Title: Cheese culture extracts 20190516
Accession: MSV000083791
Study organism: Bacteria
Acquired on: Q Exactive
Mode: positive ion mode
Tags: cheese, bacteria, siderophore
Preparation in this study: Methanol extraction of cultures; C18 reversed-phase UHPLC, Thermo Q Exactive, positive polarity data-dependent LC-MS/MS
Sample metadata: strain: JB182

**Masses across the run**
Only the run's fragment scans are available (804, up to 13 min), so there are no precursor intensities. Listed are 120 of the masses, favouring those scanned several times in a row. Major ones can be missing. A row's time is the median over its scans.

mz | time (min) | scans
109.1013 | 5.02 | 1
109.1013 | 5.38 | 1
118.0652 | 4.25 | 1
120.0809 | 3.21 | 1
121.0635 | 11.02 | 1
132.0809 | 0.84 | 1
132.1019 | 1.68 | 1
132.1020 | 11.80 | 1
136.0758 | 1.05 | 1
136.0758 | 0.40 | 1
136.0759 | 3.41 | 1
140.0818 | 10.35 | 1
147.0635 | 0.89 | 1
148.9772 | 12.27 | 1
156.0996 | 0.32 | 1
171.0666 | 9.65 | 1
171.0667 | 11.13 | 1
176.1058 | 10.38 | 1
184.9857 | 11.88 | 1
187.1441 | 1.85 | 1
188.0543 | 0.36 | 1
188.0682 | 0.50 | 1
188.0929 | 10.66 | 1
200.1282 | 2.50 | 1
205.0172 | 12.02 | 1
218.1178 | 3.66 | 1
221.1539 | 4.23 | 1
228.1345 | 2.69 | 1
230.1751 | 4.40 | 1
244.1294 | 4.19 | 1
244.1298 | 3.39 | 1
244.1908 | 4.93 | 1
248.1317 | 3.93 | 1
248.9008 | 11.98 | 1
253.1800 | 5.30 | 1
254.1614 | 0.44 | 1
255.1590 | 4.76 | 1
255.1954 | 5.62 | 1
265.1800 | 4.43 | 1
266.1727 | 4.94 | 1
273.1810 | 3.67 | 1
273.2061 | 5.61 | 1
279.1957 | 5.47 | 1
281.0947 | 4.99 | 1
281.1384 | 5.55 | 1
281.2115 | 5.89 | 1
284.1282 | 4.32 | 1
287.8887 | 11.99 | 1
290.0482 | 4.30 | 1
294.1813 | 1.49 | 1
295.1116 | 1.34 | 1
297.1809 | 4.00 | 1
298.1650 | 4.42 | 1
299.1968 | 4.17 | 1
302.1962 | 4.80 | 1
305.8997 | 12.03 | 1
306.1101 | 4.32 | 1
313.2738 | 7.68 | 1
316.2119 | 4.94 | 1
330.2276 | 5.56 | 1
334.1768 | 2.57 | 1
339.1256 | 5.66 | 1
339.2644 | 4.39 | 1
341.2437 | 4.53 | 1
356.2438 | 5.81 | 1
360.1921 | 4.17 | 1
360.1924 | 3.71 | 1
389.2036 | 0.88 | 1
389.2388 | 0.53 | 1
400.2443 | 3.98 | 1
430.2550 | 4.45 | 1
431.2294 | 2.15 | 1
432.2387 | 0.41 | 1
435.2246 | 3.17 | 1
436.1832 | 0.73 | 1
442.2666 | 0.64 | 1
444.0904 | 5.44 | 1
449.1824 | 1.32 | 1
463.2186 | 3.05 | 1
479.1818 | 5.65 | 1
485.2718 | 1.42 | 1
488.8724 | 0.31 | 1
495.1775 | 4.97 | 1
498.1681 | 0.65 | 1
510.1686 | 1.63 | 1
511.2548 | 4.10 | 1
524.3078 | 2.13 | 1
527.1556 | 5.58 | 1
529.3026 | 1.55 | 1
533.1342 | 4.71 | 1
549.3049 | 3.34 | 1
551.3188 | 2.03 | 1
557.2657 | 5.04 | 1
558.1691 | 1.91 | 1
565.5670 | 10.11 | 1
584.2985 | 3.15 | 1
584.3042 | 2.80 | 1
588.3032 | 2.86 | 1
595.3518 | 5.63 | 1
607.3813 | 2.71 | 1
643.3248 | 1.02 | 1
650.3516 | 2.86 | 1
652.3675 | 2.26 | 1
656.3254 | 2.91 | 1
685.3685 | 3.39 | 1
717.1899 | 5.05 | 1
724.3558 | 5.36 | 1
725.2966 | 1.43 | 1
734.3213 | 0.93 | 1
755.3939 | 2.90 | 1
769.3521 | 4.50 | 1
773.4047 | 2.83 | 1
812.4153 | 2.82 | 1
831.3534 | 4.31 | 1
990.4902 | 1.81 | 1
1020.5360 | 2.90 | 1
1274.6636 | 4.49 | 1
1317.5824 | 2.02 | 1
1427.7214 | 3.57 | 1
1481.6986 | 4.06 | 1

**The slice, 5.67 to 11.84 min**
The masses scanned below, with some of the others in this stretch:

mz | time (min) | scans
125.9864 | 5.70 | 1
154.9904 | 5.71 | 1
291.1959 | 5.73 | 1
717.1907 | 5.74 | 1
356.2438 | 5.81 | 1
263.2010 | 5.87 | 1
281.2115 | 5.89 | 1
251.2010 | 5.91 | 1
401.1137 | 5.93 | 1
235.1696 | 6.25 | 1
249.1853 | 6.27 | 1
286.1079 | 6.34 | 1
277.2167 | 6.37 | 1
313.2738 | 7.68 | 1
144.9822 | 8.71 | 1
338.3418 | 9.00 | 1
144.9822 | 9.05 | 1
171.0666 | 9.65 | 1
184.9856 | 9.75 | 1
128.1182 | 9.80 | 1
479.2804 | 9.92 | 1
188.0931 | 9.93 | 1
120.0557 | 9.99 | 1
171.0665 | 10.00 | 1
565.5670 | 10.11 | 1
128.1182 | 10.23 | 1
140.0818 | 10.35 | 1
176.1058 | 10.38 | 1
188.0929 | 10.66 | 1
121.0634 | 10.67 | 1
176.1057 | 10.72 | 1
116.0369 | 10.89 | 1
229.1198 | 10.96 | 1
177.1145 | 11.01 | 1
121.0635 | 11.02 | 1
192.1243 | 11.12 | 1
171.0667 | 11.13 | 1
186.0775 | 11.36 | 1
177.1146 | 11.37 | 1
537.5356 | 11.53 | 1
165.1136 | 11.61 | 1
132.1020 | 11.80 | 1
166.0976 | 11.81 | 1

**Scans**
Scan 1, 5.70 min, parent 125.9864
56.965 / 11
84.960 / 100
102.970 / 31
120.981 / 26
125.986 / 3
Reads as calcium adduct ion (CaC3H4NO2+).

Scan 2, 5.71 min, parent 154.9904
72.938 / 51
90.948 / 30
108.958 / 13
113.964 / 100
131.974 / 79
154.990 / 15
Likely inorganic or metal-containing ion.

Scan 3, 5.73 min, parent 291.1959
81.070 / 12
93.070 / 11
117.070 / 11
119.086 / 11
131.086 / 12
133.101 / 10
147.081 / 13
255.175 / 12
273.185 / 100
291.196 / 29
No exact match. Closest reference: Prostaglandin A1, CCCCCC(O)C=CC1C=CC(=O)C1CCCCCCC(=O)O ([M+H-H2O]+ 319.2268), shifted by -28.0313 (-C2H4). Ion formula C18H27O3+. Treat the relationship as a lead only.
Peak assignments: 81.070 C6H9+; 93.070 C7H9+; 117.070 C9H9+; 119.086 C9H11+; 131.086 C10H11+; 133.101 C10H13+; 147.081 C10H11O+; 255.175 C18H23O+ loss of 2 H2O; 273.185 C18H25O2+ loss of H2O; 291.196 C18H27O3+ precursor

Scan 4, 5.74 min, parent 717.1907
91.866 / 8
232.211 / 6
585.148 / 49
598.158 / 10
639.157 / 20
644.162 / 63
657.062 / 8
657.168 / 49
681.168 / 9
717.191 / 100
Precursor loses C5H8O4 to 585.148. Tentative formulas, best first: C34H34N2NaO14+ 0.40. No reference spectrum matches.

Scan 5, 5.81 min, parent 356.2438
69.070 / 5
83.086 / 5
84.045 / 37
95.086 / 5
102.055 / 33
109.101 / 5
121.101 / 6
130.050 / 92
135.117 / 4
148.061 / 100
Tentatively the lipid FA 14:1 amide of glutamic acid (C19H33NO5, [M+H]+).
Peak assignments: 69.070 C5H9+; 83.086 C6H11+; 84.045 C4H6NO+; 95.086 C7H11+; 102.055 C4H8NO2+; 109.101 C8H13+; 121.101 C9H13+; 130.050 C5H8NO3+; 135.117 C10H15+; 148.061 C5H10NO4+

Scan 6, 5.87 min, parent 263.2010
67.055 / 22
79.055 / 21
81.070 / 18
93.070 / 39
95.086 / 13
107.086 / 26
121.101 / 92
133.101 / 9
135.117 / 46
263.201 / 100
Ion formula C17H27O2+; adduct and structure open. Likely class: Fatty Acyls.
Peak assignments: 67.055 C5H7+; 79.055 C6H7+; 81.070 C6H9+; 93.070 C7H9+; 95.086 C7H11+; 107.086 C8H11+; 121.101 C9H13+; 133.101 C10H13+; 135.117 C10H15+; 263.201 C17H27O2+ precursor

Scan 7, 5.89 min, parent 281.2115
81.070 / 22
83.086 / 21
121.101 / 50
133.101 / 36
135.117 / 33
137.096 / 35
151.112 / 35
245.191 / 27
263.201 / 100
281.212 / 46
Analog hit: FA 18:2;O3 | [M+H-2H2O]+ | delta -12.0000 | -C. Ion formula C17H29O3+. The scaffold is a hypothesis.
Peak assignments: 81.070 C6H9+; 83.086 C6H11+; 121.101 C9H13+; 133.101 C10H13+; 135.117 C10H15+; 137.096 C9H13O+; 151.112 C10H15O+; 245.191 C17H25O+ loss of 2 H2O; 263.201 C17H27O2+ loss of H2O; 281.212 C17H29O3+ precursor

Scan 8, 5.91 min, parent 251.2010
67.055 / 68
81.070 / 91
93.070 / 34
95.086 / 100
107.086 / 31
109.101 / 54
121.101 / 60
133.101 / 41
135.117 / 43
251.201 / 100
Ion formula C16H27O2+; adduct and structure open. Likely class: Fatty Acyls.
Peak assignments: 67.055 C5H7+; 81.070 C6H9+; 93.070 C7H9+; 95.086 C7H11+; 107.086 C8H11+; 109.101 C8H13+; 121.101 C9H13+; 133.101 C10H13+; 135.117 C10H15+; 251.201 C16H27O2+ precursor

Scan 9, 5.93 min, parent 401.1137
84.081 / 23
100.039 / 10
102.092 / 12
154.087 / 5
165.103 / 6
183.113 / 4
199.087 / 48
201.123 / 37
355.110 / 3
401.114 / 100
Formula C23H16N2O5 ([M+H]+), rings plus double bonds: 17. No structure assigned.
Peak assignments: 100.039 C4H6NO2+; 199.087 C12H11N2O+; 401.114 C23H17N2O5+ precursor

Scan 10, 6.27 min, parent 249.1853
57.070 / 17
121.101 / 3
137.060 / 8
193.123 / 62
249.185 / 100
Ion formula C16H25O2+; adduct and structure open.
Peak assignments: 57.070 C4H9+; 121.101 C9H13+; 137.060 C8H9O2+; 193.123 C12H17O2+ loss of C4H8; 249.185 C16H25O2+ precursor

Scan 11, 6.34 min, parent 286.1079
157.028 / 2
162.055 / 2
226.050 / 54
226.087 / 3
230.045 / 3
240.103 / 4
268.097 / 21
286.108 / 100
C16H16NO4+; most likely C16H15NO4 as [M+H]+. No structure assigned.
Peak assignments: 226.050 C13H8NO3+ loss of C3H8O; 226.087 C14H12NO2+ loss of C2H4O2; 230.045 C12H8NO4+ loss of C4H8; 240.103 C15H14NO2+ loss of CH2O2; 268.097 C16H14NO3+ loss of H2O; 286.108 C16H16NO4+ precursor

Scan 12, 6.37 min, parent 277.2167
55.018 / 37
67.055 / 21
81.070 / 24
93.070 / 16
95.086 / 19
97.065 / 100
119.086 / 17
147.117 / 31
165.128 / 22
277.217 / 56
Ion formula C18H29O2+; adduct and structure open.
Peak assignments: 55.018 C3H3O+; 67.055 C5H7+; 81.070 C6H9+; 93.070 C7H9+; 95.086 C7H11+; 97.065 C6H9O+; 119.086 C9H11+; 147.117 C11H15+; 165.128 C11H17O+; 277.217 C18H29O2+ precursor

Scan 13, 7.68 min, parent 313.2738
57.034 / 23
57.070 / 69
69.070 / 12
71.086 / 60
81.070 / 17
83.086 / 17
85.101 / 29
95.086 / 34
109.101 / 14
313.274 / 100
Ion formula C19H37O3+; adduct and structure open.
Peak assignments: 57.034 C3H5O+; 57.070 C4H9+; 69.070 C5H9+; 71.086 C5H11+; 81.070 C6H9+; 83.086 C6H11+; 85.101 C6H13+; 95.086 C7H11+; 109.101 C8H13+; 313.274 C19H37O3+ precursor

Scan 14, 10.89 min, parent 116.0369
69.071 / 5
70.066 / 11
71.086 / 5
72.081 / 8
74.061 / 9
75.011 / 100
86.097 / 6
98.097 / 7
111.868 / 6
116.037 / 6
No confident formula. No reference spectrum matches.

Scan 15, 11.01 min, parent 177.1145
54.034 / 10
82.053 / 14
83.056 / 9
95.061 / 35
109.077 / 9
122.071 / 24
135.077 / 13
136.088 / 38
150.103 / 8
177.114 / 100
Ion formula C9H13N4+; adduct and structure open.
Peak assignments: 54.034 C3H4N+; 95.061 C5H7N2+ loss of C4H6N2; 109.077 C6H9N2+ loss of C3H4N2; 122.071 C6H8N3+ loss of C3H5N; 136.088 C7H10N3+ loss of C2H3N; 150.103 C8H12N3+ loss of HCN; 177.114 C9H13N4+ precursor

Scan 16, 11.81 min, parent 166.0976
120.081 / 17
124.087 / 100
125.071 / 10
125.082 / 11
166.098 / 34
C8H12N3O+; most likely C8H11N3O as [M+H]+. No structure assigned.
Peak assignments: 124.087 C6H10N3+ loss of C2H2O; 125.071 C6H9N2O+ loss of C2H3N; 166.098 C8H12N3O+ precursor
Structure candidates for C8H11N3O [M+H]+, most likely first: 0.09 N-(2,5-dimethylpyrimidin-4-yl)acetamide, CC(=O)Nc1nc(C)ncc1C (in silico); 0.04 CC(=O)Nc1cnc(C)nc1C (in silico); 0.04 CC(=O)Nc1nc(C)cnc1C (in silico); 0.83 something else

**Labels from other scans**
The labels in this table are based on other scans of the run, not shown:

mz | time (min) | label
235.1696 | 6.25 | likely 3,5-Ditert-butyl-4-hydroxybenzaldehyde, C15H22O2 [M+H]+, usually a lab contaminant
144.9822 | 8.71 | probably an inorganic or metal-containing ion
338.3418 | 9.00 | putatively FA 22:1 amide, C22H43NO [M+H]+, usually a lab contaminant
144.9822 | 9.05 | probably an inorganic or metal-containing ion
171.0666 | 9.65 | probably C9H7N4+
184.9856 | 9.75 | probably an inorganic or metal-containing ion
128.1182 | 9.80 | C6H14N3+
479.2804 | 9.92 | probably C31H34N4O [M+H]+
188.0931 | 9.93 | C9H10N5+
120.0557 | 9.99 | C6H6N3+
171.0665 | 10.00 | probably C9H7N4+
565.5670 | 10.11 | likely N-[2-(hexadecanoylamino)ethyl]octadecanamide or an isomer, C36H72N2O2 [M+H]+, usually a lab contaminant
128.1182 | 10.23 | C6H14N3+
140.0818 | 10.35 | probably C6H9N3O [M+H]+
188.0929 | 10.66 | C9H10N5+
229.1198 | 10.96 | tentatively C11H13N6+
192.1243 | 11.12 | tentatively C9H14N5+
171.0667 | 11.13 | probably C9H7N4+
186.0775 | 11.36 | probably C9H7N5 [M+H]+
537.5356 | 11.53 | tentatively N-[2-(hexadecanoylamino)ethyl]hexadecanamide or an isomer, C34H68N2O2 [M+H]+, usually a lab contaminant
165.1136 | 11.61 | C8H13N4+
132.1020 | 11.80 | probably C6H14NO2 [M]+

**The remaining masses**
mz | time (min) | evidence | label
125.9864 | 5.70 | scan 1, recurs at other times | probably a calcium adduct ion (perhaps background, or a peak's tail)
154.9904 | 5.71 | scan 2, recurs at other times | probably an inorganic or metal-containing ion (perhaps background, or a peak's tail)
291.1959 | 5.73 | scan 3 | C18H27O3+
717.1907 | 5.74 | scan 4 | unknown
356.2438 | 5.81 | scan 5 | tentatively FA 14:1 amide of glutamic acid, C19H33NO5 [M+H]+
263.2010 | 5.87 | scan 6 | C17H27O2+
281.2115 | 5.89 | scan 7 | C17H29O3+
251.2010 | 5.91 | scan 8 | C16H27O2+
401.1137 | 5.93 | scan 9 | probably C23H16N2O5 [M+H]+
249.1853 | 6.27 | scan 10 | C16H25O2+
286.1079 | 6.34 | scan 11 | probably C16H15NO4 [M+H]+
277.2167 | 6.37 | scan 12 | C18H29O2+
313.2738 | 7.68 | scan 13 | C19H37O3+
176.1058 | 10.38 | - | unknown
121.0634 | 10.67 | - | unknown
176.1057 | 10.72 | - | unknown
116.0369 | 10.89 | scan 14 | unknown
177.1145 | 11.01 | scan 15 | C9H13N4+
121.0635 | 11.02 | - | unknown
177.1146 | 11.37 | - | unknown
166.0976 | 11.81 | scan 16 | probably C8H11N3O [M+H]+